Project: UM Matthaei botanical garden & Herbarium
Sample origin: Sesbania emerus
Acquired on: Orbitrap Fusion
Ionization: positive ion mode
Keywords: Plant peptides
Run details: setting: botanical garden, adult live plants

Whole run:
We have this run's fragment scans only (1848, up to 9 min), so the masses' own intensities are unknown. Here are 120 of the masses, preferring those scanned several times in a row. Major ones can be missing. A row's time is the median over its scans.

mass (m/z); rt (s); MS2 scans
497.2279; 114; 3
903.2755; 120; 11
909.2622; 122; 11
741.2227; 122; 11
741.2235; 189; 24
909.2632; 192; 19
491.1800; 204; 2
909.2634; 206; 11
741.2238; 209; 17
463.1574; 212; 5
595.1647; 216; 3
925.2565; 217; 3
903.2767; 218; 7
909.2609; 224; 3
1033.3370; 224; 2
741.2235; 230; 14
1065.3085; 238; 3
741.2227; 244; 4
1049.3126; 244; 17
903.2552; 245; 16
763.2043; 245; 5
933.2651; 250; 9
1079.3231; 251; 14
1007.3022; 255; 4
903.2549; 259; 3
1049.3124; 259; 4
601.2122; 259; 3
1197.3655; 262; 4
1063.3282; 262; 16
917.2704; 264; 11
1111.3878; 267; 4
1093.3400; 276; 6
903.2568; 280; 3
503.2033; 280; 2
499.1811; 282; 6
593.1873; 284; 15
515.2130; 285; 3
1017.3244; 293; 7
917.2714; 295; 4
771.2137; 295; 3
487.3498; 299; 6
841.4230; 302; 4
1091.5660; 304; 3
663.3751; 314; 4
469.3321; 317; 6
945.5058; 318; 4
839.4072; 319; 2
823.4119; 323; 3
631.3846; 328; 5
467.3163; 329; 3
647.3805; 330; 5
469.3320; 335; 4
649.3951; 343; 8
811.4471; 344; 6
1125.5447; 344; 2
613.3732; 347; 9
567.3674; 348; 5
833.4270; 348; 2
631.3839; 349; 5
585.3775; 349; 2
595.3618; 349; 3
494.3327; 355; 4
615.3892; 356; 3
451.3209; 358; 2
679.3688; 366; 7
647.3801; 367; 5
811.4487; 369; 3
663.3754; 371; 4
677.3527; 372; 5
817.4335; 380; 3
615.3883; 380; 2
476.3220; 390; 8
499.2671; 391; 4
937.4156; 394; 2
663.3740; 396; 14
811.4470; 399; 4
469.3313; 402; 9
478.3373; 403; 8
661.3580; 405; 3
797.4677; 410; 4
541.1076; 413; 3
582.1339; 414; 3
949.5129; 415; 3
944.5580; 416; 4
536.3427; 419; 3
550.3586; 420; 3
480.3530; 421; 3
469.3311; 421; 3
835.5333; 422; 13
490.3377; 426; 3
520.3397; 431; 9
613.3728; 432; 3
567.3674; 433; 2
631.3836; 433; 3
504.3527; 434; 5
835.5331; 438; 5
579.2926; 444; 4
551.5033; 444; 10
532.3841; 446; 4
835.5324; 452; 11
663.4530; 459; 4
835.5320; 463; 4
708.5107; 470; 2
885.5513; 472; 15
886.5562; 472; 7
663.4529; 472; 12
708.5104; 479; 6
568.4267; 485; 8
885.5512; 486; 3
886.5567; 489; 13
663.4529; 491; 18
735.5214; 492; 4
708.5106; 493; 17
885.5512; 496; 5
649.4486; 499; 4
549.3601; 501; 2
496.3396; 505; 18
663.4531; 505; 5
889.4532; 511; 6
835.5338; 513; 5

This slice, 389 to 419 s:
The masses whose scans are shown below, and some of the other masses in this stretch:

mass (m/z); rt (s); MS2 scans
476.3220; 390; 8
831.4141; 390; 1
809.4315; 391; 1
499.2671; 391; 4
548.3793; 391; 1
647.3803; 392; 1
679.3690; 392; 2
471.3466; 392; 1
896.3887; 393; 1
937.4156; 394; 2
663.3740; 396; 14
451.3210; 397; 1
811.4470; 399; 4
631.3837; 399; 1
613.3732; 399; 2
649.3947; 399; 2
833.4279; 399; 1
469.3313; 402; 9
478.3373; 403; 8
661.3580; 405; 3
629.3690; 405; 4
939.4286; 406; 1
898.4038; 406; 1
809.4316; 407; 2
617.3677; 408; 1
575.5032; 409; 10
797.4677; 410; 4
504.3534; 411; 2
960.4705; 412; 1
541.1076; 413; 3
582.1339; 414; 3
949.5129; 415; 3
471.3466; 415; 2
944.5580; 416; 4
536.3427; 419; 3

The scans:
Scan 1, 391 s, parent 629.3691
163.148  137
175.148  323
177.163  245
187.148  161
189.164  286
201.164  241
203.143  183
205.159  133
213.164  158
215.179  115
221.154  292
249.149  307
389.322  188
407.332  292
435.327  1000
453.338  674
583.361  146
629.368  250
Best ion formula, uncertain: C36H53O9+. Confidence 0.82.
Peak assignments: 163.148 C12H19+ | 175.148 C13H19+ | 177.163 C13H21+ | 187.148 C14H19+ | 189.164 C14H21+ | 201.164 C15H21+ | 203.143 C14H19O+ | 205.159 C14H21O+ | 213.164 C16H21+ | 215.179 C16H23+ | 221.154 C14H21O2+ | 249.149 C15H21O3+ | 407.332 C29H43O+ | 435.327 C30H43O2+ | 453.338 C30H45O3+ | 583.361 C35H51O7+ | 629.368 precursor

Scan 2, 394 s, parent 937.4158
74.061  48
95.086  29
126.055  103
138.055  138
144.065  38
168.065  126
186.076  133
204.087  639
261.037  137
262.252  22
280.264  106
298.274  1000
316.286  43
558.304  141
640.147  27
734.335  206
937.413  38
Neutral losses: C8H13NO5 to 734.335. Small ions: 168.065 C8H10NO3+, 138.055 C7H8NO2+, 126.055 C6H8NO2+. Formula: undetermined. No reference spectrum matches.

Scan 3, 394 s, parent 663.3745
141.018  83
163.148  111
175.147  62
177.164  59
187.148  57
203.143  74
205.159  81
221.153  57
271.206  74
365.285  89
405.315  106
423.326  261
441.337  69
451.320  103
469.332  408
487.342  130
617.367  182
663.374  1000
Ion C36H55O11+, likely [M+H]+ of C36H54O11; structure open. Confidence 0.84.
Peak assignments: 141.018 C6H5O4+ | 163.148 C12H19+ | 175.147 C13H19+ | 177.164 C13H21+ | 187.148 C14H19+ | 203.143 C14H19O+ | 205.159 C14H21O+ | 221.153 C14H21O2+ | 271.206 C19H27O+ | 365.285 C26H37O+ | 405.315 C29H41O+ | 423.326 C29H43O2+ | 441.337 C29H45O3+ | 451.320 C30H43O3+ | 469.332 C30H45O4+ | 487.342 C30H47O5+ | 617.367 C35H53O9+ | 663.374 precursor

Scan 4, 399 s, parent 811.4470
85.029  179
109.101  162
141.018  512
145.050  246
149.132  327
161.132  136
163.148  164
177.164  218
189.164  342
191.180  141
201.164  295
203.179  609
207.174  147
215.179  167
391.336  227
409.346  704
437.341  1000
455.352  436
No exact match. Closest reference: (3beta,5xi,9xi)-3-{[2-O-(beta-D-Glucopyranosyl)-beta-D-glucopyranosyl]oxy}-23-hydroxyolean-12-en-28-oic acid, CC1(C)CCC2(C(=O)O)CCC3(C)C(=CCC4C5(C)CCC(OC6OC(CO)C(O)C(O)C6OC6OC(CO)C(O)C(O)C6O)C(C)(CO)C5CCC43C)C2C1 ([M+H]+ 797.4682), shifted by +13.9793 (+O -H2). That gives C42H66O15 ([M+H]+). Most simply CH2 oxidized to a carbonyl, position undetermined. The scaffold is a hypothesis.
Peak assignments: 85.029 C4H5O2+ | 109.101 C8H13+ | 141.018 C6H5O4+ | 145.050 C6H9O4+ | 149.132 C11H17+ | 161.132 C12H17+ | 163.148 C12H19+ | 177.164 C13H21+ | 189.164 C14H21+ | 191.180 C14H23+ | 201.164 C15H21+ | 203.179 C15H23+ | 207.174 C14H23O+ | 215.179 C16H23+ | 391.336 C29H43+ | 409.346 C29H45O+ | 437.341 C30H45O2+ | 455.352 C30H47O3+

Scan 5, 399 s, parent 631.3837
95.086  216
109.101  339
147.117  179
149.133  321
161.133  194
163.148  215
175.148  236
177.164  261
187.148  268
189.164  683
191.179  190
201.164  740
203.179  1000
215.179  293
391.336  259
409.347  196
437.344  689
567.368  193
[M+H-H2O]+ of C36H56O10; a weak lead is CC1(C)CCC2(C(=O)O)CCC3(C)C(=CCC4C5(C)CCC(OC6OC(C(=O)O)C(O)C(O)C6O)C(C)(CO)C5CCC43C)C2C1 or something close to it. Confidence 0.58.
Candidates for C36H56O10 [M+H-H2O]+, with the chance of each: 27% CC1(C)CCC2(C(=O)O)CCC3(C)C(=CCC4C5(C)CCC(OC6OC(C(=O)O)C(O)C(O)C6O)C(C)(CO)C5CCC43C)C2C1 | 73% something else
Peak assignments: 95.086 C7H11+ | 109.101 C8H13+ | 147.117 C11H15+ | 149.133 C11H17+ | 161.133 C12H17+ | 163.148 C12H19+ | 175.148 C13H19+ | 177.164 C13H21+ | 187.148 C14H19+ | 189.164 C14H21+ | 191.179 C14H23+ | 201.164 C15H21+ | 203.179 C15H23+ | 215.179 C16H23+ | 391.336 C29H43+ | 409.347 C29H45O+ | 567.368 C35H51O6+

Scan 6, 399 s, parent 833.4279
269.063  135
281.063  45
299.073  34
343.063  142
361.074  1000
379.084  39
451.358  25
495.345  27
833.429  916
Elutes with scan 4, and together they fit one molecule, C42H66O15, as [M+H]+ there and [M+Na]+ here. [M+Na]+ of C42H66O15; a weak lead is CC1(C)CCC2(C(=O)O)CCC3(C)C(=CCC4C5(C)CCC(OC6OC(C(=O)O)C(O)C(O)C6OC6OC(CO)C(O)C(O)C6O)C(C)(CO)C5CCC43C)C2C1 or something close to it. Confidence 0.51.
Candidates for C42H66O15 [M+Na]+, with the chance of each: 14% CC1(C)CCC2(C(=O)O)CCC3(C)C(=CCC4C5(C)CCC(OC6OC(C(=O)O)C(O)C(O)C6OC6OC(CO)C(O)C(O)C6O)C(C)(CO)C5CCC43C)C2C1 | 12% Azukisaponin III, CC1(C(=O)O)CCC2(C)CCC3(C)C(=CCC4C5(C)CCC(OC6OC(C(=O)O)C(O)C(O)C6OC6OC(CO)C(O)C(O)C6O)C(C)(CO)C5CCC43C)C2C1 | 4% CC1(C)CCC2(C(=O)O)C(O)CC3(C)C(=CCC4C5(C)CCC(OC6OC(C(=O)O)C(O)(C7OC(CO)C(O)C(O)C7O)C(O)C6O)C(C)(C)C5CCC43C)C2C1 | 70% something else
Peak assignments: 269.063 C10H14NaO7+ | 281.063 C11H14NaO7+ | 343.063 C12H16NaO10+ | 361.074 C12H18NaO11+ | 833.429 precursor

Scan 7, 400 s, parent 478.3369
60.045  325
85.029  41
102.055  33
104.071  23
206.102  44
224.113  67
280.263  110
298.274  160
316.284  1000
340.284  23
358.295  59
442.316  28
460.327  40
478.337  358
A weak lead: HexCer 18:0;O2, C24H47NO8, [M+H]+. Confidence 0.62.
Peak assignments: 60.045 C2H6NO+ | 85.029 C4H5O2+ | 206.102 C8H16NO5+ | 224.113 C8H18NO6+ | 280.263 C18H34NO+ | 298.274 C18H36NO2+ | 316.284 C18H38NO3+ | 358.295 C20H40NO4+ | 460.327 C24H46NO7+ | 478.337 precursor

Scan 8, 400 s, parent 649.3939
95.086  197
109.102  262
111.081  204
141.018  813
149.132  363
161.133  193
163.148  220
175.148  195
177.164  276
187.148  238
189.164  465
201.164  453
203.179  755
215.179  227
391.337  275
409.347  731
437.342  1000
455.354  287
Elutes with scan 5, and together they fit one molecule, C36H56O10, as [M+H-H2O]+ there and [M+H]+ here. CC1(C)CCC2(C(=O)O)CCC3(C)C(=CCC4C5(C)CCC(OC6OC(C(=O)O)C(O)C(O)C6O)C(C)(CO)C5CCC43C)C2C1 or a close isomer (C36H56O10, [M+H]+). Confidence 0.92.
Candidates for C36H56O10 [M+H]+, with the chance of each: 48% CC1(C)CCC2(C(=O)O)CCC3(C)C(=CCC4C5(C)CCC(OC6OC(C(=O)O)C(O)C(O)C6O)C(C)(CO)C5CCC43C)C2C1 | 52% something else
Peak assignments: 95.086 C7H11+ | 109.102 C8H13+ | 111.081 C7H11O+ | 141.018 C6H5O4+ | 149.132 C11H17+ | 161.133 C12H17+ | 163.148 C12H19+ | 175.148 C13H19+ | 177.164 C13H21+ | 187.148 C14H19+ | 189.164 C14H21+ | 201.164 C15H21+ | 203.179 C15H23+ | 215.179 C16H23+ | 391.337 C29H43+ | 409.347 C29H45O+ | 437.342 C30H45O2+

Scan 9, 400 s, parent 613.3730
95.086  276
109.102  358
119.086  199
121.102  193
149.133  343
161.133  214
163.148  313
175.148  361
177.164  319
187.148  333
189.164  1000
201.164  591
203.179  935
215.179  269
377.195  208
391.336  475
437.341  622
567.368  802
Comes out with scan 8, and the two masses fit one molecule, C36H56O10, as [M+H]+ there and [M+H-2H2O]+ here. [M+H-2H2O]+ of C36H56O10; a weak lead is CC1(C)CCC2(C(=O)O)CCC3(C)C(=CCC4C5(C)CCC(OC6OC(C(=O)O)C(O)C(O)C6O)C(C)(CO)C5CCC43C)C2C1 or something close to it. Confidence 0.51. Likely class: Prenol lipids.
Peak assignments: 95.086 C7H11+ | 109.102 C8H13+ | 119.086 C9H11+ | 121.102 C9H13+ | 149.133 C11H17+ | 161.133 C12H17+ | 163.148 C12H19+ | 175.148 C13H19+ | 177.164 C13H21+ | 187.148 C14H19+ | 189.164 C14H21+ | 201.164 C15H21+ | 203.179 C15H23+ | 215.179 C16H23+ | 377.195 C21H29O6+ | 391.336 C29H43+ | 437.341 C30H45O2+ | 567.368 C35H51O6+

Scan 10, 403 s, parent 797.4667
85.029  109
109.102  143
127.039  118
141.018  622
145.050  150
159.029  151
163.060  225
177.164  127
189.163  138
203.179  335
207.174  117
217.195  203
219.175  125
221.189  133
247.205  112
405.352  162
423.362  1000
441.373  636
[M+H]+ of C42H68O14; a weak lead is Soyasaponin III, CC1(C)CC(O)C2(C)CCC3(C)C(=CCC4C5(C)CCC(OC6OC(C(=O)O)C(O)C(O)C6OC6OC(CO)C(O)C(O)C6O)C(C)(CO)C5CCC43C)C2C1 or something close to it. Confidence 0.67.
Peak assignments: 85.029 C4H5O2+ | 109.102 C8H13+ | 127.039 C6H7O3+ | 141.018 C6H5O4+ | 145.050 C6H9O4+ | 159.029 C6H7O5+ | 163.060 C6H11O5+ | 177.164 C13H21+ | 189.163 C14H21+ | 203.179 C15H23+ | 207.174 C14H23O+ | 217.195 C16H25+ | 219.175 C15H23O+ | 221.189 C15H25O+ | 247.205 C17H27O+ | 405.352 C30H45+ | 423.362 C30H47O+ | 441.373 C30H49O2+

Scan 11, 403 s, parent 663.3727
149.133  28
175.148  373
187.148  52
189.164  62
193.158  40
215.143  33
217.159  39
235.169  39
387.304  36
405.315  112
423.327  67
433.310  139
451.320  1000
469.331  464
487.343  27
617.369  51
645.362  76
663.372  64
Ion C36H55O11+, likely [M+H]+ of C36H54O11; structure open. Confidence 0.94.
Candidates for C36H54O11 [M+H]+, with the chance of each: 16% CC1(C(=O)O)CCC2(C)CCC3(C)C(=CC(=O)C4C5(C)CCC(OC6OC(C(=O)O)C(O)C(O)C6O)C(C)(CO)C5CCC43C)C2C1 (in silico) | 84% something else
Peak assignments: 175.148 C13H19+ | 187.148 C14H19+ | 189.164 C14H21+ | 193.158 C13H21O+ | 405.315 C29H41O+ | 423.327 C29H43O2+ | 433.310 C30H41O2+ | 451.320 C30H43O3+ | 469.331 C30H45O4+ | 617.369 C35H53O9+ | 645.362 C36H53O10+ | 663.372 precursor

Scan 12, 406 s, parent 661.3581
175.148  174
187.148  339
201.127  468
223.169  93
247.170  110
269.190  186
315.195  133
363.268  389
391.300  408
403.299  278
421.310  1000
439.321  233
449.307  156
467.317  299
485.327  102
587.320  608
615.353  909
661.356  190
Composition C36H53O11+; not identified further. Confidence 0.99.
Peak assignments: 175.148 C13H19+ | 187.148 C14H19+ | 201.127 C14H17O+ | 223.169 C14H23O2+ | 247.170 C16H23O2+ | 269.190 C19H25O+ | 315.195 C20H27O3+ | 363.268 C26H35O+ | 391.300 C28H39O+ | 403.299 C29H39O+ | 421.310 C29H41O2+ | 439.321 C29H43O3+ | 467.317 C30H43O4+ | 485.327 C30H45O5+ | 587.320 C33H47O9+ | 615.353 C35H51O9+ | 661.356 precursor

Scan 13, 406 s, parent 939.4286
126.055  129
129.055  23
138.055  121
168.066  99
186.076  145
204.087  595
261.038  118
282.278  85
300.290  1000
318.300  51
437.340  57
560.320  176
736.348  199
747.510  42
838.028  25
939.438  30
Neutral losses: C8H13NO5 to 736.348. Small ions: 168.066 C8H10NO3+, 138.055 C7H8NO2+, 126.055 C6H8NO2+. Formula: undetermined. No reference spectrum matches.

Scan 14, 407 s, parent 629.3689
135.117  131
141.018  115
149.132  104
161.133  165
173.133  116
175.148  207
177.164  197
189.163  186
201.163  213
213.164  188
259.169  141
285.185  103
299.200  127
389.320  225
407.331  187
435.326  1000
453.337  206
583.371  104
Best ion formula, uncertain: C36H53O9+. Confidence 0.63.
Peak assignments: 135.117 C10H15+ | 141.018 C6H5O4+ | 149.132 C11H17+ | 161.133 C12H17+ | 173.133 C13H17+ | 175.148 C13H19+ | 177.164 C13H21+ | 189.163 C14H21+ | 201.163 C15H21+ | 213.164 C16H21+ | 259.169 C17H23O2+ | 285.185 C19H25O2+ | 299.200 C20H27O2+ | 389.320 C29H41+ | 407.331 C29H43O+ | 435.326 C30H43O2+ | 453.337 C30H45O3+

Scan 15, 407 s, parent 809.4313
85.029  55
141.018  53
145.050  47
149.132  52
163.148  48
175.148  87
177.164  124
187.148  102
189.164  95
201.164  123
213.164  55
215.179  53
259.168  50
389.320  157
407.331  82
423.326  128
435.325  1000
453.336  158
Ion C42H65O15+, likely [M+H]+ of C42H64O15; structure open. Confidence 0.75.
Peak assignments: 85.029 C4H5O2+ | 141.018 C6H5O4+ | 145.050 C6H9O4+ | 149.132 C11H17+ | 163.148 C12H19+ | 175.148 C13H19+ | 177.164 C13H21+ | 187.148 C14H19+ | 189.164 C14H21+ | 201.164 C15H21+ | 213.164 C16H21+ | 215.179 C16H23+ | 259.168 C17H23O2+ | 389.320 C29H41+ | 407.331 C29H43O+ | 423.326 C29H43O2+ | 435.325 C30H43O2+ | 453.336 C30H45O3+

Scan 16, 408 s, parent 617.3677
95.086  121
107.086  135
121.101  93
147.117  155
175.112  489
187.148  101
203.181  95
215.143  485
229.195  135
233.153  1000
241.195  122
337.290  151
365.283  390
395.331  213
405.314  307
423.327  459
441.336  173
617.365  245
Best ion formula, uncertain: C35H53O9+. Confidence 0.88.
Peak assignments: 95.086 C7H11+ | 107.086 C8H11+ | 121.101 C9H13+ | 147.117 C11H15+ | 175.112 C12H15O+ | 187.148 C14H19+ | 215.143 C15H19O+ | 229.195 C17H25+ | 233.153 C15H21O2+ | 241.195 C18H25+ | 337.290 C25H37+ | 365.283 C26H37O+ | 395.331 C28H43O+ | 405.314 C29H41O+ | 423.327 C29H43O2+ | 441.336 C29H45O3+ | 617.365 precursor

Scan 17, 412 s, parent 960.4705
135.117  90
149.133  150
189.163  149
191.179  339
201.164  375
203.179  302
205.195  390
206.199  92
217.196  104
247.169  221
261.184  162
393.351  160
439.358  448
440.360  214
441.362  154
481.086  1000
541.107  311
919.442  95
Best ion formula, uncertain: C46H72NO20+. What was isolated is the M+2 isotope of that ion. Confidence 0.83.

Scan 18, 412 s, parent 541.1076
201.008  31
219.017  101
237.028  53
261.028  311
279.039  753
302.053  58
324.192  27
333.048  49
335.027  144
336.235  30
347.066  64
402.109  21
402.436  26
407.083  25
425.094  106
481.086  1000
Neutral losses: C2H4O2 to 481.086. Formula: undetermined. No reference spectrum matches.

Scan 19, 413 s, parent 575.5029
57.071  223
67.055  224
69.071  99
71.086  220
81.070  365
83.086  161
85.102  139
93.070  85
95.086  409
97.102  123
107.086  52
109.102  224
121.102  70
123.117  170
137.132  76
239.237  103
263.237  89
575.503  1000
Composition C37H67O4+; not identified further. Confidence 1.00. Likely class: Glycerolipids.
Peak assignments: 57.071 C4H9+ | 67.055 C5H7+ | 69.071 C5H9+ | 71.086 C5H11+ | 81.070 C6H9+ | 83.086 C6H11+ | 85.102 C6H13+ | 93.070 C7H9+ | 95.086 C7H11+ | 97.102 C7H13+ | 107.086 C8H11+ | 109.102 C8H13+ | 121.102 C9H13+ | 123.117 C9H15+ | 137.132 C10H17+ | 239.237 C16H31O+ | 263.237 C18H31O+ | 575.503 precursor

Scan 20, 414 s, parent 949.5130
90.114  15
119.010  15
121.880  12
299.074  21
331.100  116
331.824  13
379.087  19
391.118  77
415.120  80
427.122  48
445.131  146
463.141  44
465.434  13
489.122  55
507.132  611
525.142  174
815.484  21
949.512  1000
C48H78O17, [M+Na]+: CC1OC(OC2C(OC3C(OC4CCC5(C)C(CCC6(C)C5CC=C5C7CC(C)(C)CC(O)C7(C)CCC56C)C4(C)C)OC(C(=O)O)C(O)C3O)OC(CO)C(O)C2O)C(O)C(O)C1O or an isomer (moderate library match).
Peak assignments: 119.010 C5H4NaO2+ | 299.074 C11H16NaO8+ | 331.100 C12H20NaO9+ | 379.087 C14H19O12+ | 391.118 C23H19O6+ | 415.120 C16H24NaO11+ | 445.131 C17H26NaO12+ | 463.141 C17H28NaO13+ | 507.132 C18H28NaO15+ | 525.142 C18H30NaO16+ | 949.512 precursor

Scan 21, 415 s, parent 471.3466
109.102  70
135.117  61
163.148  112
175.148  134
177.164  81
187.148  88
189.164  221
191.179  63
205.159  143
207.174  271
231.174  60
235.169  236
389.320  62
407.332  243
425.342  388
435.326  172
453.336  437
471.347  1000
Composition C30H47O4+; not identified further. Confidence 1.00.
Peak assignments: 109.102 C8H13+ | 135.117 C10H15+ | 163.148 C12H19+ | 175.148 C13H19+ | 177.164 C13H21+ | 187.148 C14H19+ | 189.164 C14H21+ | 191.179 C14H23+ | 205.159 C14H21O+ | 207.174 C14H23O+ | 231.174 C16H23O+ | 235.169 C15H23O2+ | 389.320 C29H41+ | 407.332 C29H43O+ | 425.342 C29H45O2+ | 435.326 C30H43O2+ | 453.336 C30H45O3+ | 471.347 precursor

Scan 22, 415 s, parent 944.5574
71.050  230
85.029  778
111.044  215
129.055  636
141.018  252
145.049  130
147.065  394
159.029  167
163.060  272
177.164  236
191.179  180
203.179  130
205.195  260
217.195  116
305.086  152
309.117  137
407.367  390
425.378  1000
Appears at about the same time as scan 20, and the two masses fit one molecule, C48H78O17, as [M+Na]+ there and [M+NH4]+ here. C48H78O17, [M+NH4]+, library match (level 2). SMILES CC1OC(OC2C(OC3C(OC4CCC5(C)C(CCC6(C)C5CC=C5C7CC(C)(C)CC(O)C7(C)CCC56C)C4(C)C)OC(C(=O)O)C(O)C3O)OC(CO)C(O)C2O)C(O)C(O)C1O Stereochemistry is not determined.
Peak assignments: 71.050 C4H7O+ | 85.029 C4H5O2+ | 111.044 C6H7O2+ | 129.055 C6H9O3+ | 141.018 C6H5O4+ | 145.049 C6H9O4+ | 147.065 C6H11O4+ | 159.029 C6H7O5+ | 163.060 C6H11O5+ | 177.164 C13H21+ | 191.179 C14H23+ | 203.179 C15H23+ | 205.195 C15H25+ | 217.195 C16H25+ | 305.086 C12H17O9+ | 309.117 C12H21O9+ | 407.367 C30H47+ | 425.378 C30H49O+

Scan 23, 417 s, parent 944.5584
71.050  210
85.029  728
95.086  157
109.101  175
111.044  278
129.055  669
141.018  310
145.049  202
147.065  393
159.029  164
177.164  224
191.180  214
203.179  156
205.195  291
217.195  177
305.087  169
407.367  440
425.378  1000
Appears at about the same time as scan 20, and together they fit one molecule, C48H78O17, as [M+Na]+ there and [M+NH4]+ here. C48H78O17, [M+NH4]+: CC1OC(OC2C(OC3C(OC4CCC5(C)C(CCC6(C)C5CC=C5C7CC(C)(C)CC(O)C7(C)CCC56C)C4(C)C)OC(C(=O)O)C(O)C3O)OC(CO)C(O)C2O)C(O)C(O)C1O or an isomer (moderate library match).
Peak assignments: 71.050 C4H7O+ | 85.029 C4H5O2+ | 109.101 C8H13+ | 111.044 C6H7O2+ | 129.055 C6H9O3+ | 141.018 C6H5O4+ | 145.049 C6H9O4+ | 147.065 C6H11O4+ | 159.029 C6H7O5+ | 177.164 C13H21+ | 191.180 C14H23+ | 203.179 C15H23+ | 205.195 C15H25+ | 217.195 C16H25+ | 305.087 C12H17O9+ | 407.367 C30H47+ | 425.378 C30H49O+

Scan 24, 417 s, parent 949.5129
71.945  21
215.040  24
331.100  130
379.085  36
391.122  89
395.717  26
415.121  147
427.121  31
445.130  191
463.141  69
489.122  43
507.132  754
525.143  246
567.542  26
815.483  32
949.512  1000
Elutes with scan 22, and the two masses fit one molecule, C48H78O17, as [M+NH4]+ there and [M+Na]+ here. Level 3: C48H78O17 | [M+Na]+ | CC1OC(OC2C(OC3C(OC4CCC5(C)C(CCC6(C)C5CC=C5C7CC(C)(C)CC(O)C7(C)CCC56C)C4(C)C)OC(C(=O)O)C(O)C3O)OC(CO)C(O)C2O)C(O)C(O)C1O or isomer.
Peak assignments: 331.100 C12H20NaO9+ | 379.085 C12H20NaO12+ | 391.122 C14H24NaO11+ | 415.121 C16H24NaO11+ | 427.121 C17H24NaO11+ | 445.130 C26H21O7+ | 463.141 C17H28NaO13+ | 507.132 C18H28NaO15+ | 949.512 precursor

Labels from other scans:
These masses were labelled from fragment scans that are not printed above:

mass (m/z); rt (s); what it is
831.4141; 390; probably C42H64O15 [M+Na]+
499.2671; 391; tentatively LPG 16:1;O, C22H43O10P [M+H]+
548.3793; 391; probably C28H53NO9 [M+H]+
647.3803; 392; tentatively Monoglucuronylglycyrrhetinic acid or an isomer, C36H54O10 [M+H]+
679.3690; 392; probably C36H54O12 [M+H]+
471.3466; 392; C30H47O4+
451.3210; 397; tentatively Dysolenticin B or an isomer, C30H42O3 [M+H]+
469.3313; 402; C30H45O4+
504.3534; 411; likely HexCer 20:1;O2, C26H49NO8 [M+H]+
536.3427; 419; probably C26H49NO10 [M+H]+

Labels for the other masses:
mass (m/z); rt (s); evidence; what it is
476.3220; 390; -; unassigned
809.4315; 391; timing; probably [M+H]+ of the molecule that gives 831.4141 (C42H64O15)
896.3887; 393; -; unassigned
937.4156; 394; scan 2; unassigned
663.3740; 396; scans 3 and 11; probably C36H54O11 [M+H]+
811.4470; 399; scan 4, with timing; probably [M+H]+ of the molecule that gives 833.4279 (C42H66O15)
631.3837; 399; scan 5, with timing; probably [M+H-H2O]+ of the molecule that gives 649.3947 (C36H56O10)
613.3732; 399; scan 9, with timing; probably [M+H-2H2O]+ of the molecule that gives 649.3947 (C36H56O10)
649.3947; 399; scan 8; CC1(C)CCC2(C(=O)O)CCC3(C)C(=CCC4C5(C)CCC(OC6OC(C(=O)O)C(O)C(O)C6O)C(C)(CO)C5CCC43C)C2C1 or an isomer, C36H56O10 [M+H]+
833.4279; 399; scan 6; tentatively CC1(C)CCC2(C(=O)O)CCC3(C)C(=CCC4C5(C)CCC(OC6OC(C(=O)O)C(O)C(O)C6OC6OC(CO)C(O)C(O)C6O)C(C)(CO)C5CCC43C)C2C1 or an isomer, C42H66O15 [M+Na]+
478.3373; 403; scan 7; tentatively HexCer 18:0;O2, C24H47NO8 [M+H]+
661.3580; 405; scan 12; C36H53O11+
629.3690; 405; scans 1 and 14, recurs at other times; tentatively C36H53O9+ (perhaps background, or a peak's tail)
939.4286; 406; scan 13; unassigned
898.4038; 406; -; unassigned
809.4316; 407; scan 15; probably C42H64O15 [M+H]+
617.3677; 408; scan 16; tentatively C35H53O9+
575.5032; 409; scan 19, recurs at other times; C37H67O4+ (perhaps background, or a peak's tail)
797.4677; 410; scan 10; tentatively Soyasaponin III or an isomer, C42H68O14 [M+H]+
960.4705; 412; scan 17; perhaps an isotope peak of C46H72NO20+
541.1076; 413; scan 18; unassigned
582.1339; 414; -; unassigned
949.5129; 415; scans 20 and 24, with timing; probably [M+Na]+ of the molecule that gives 944.5580 (C48H78O17)
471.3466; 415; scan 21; C30H47O4+
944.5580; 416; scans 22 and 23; putatively CC1OC(OC2C(OC3C(OC4CCC5(C)C(CCC6(C)C5CC=C5C7CC(C)(C)CC(O)C7(C)CCC56C)C4(C)C)OC(C(=O)O)C(O)C3O)OC(CO)C(O)C2O)C(O)C(O)C1O or an isomer, C48H78O17 [M+NH4]+

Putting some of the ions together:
- At 390 s, 2 masses probably come from one molecule, C42H64O15: 831.4141 [M+Na]+ and 809.4315 [M+H]+.
- At 399 s, 3 masses probably come from one molecule, CC1(C)CCC2(C(=O)O)CCC3(C)C(=CCC4C5(C)CCC(OC6OC(C(=O)O)C(O)C(O)C6O)C(C)(CO)C5CCC43C)C2C1 or an isomer (C36H56O10): 649.3947 [M+H]+, 631.3837 [M+H-H2O]+ and 613.3732 [M+H-2H2O]+.
- At 399 s, 2 masses probably come from one molecule, tentatively CC1(C)CCC2(C(=O)O)CCC3(C)C(=CCC4C5(C)CCC(OC6OC(C(=O)O)C(O)C(O)C6OC6OC(CO)C(O)C(O)C6O)C(C)(CO)C5CCC43C)C2C1 or an isomer (C42H66O15): 833.4279 [M+Na]+ and 811.4470 [M+H]+.
- At 416 s, 2 masses probably come from one molecule, putatively CC1OC(OC2C(OC3C(OC4CCC5(C)C(CCC6(C)C5CC=C5C7CC(C)(C)CC(O)C7(C)CCC56C)C4(C)C)OC(C(=O)O)C(O)C3O)OC(CO)C(O)C2O)C(O)C(O)C1O or an isomer (C48H78O17): 944.5580 [M+NH4]+ and 949.5129 [M+Na]+.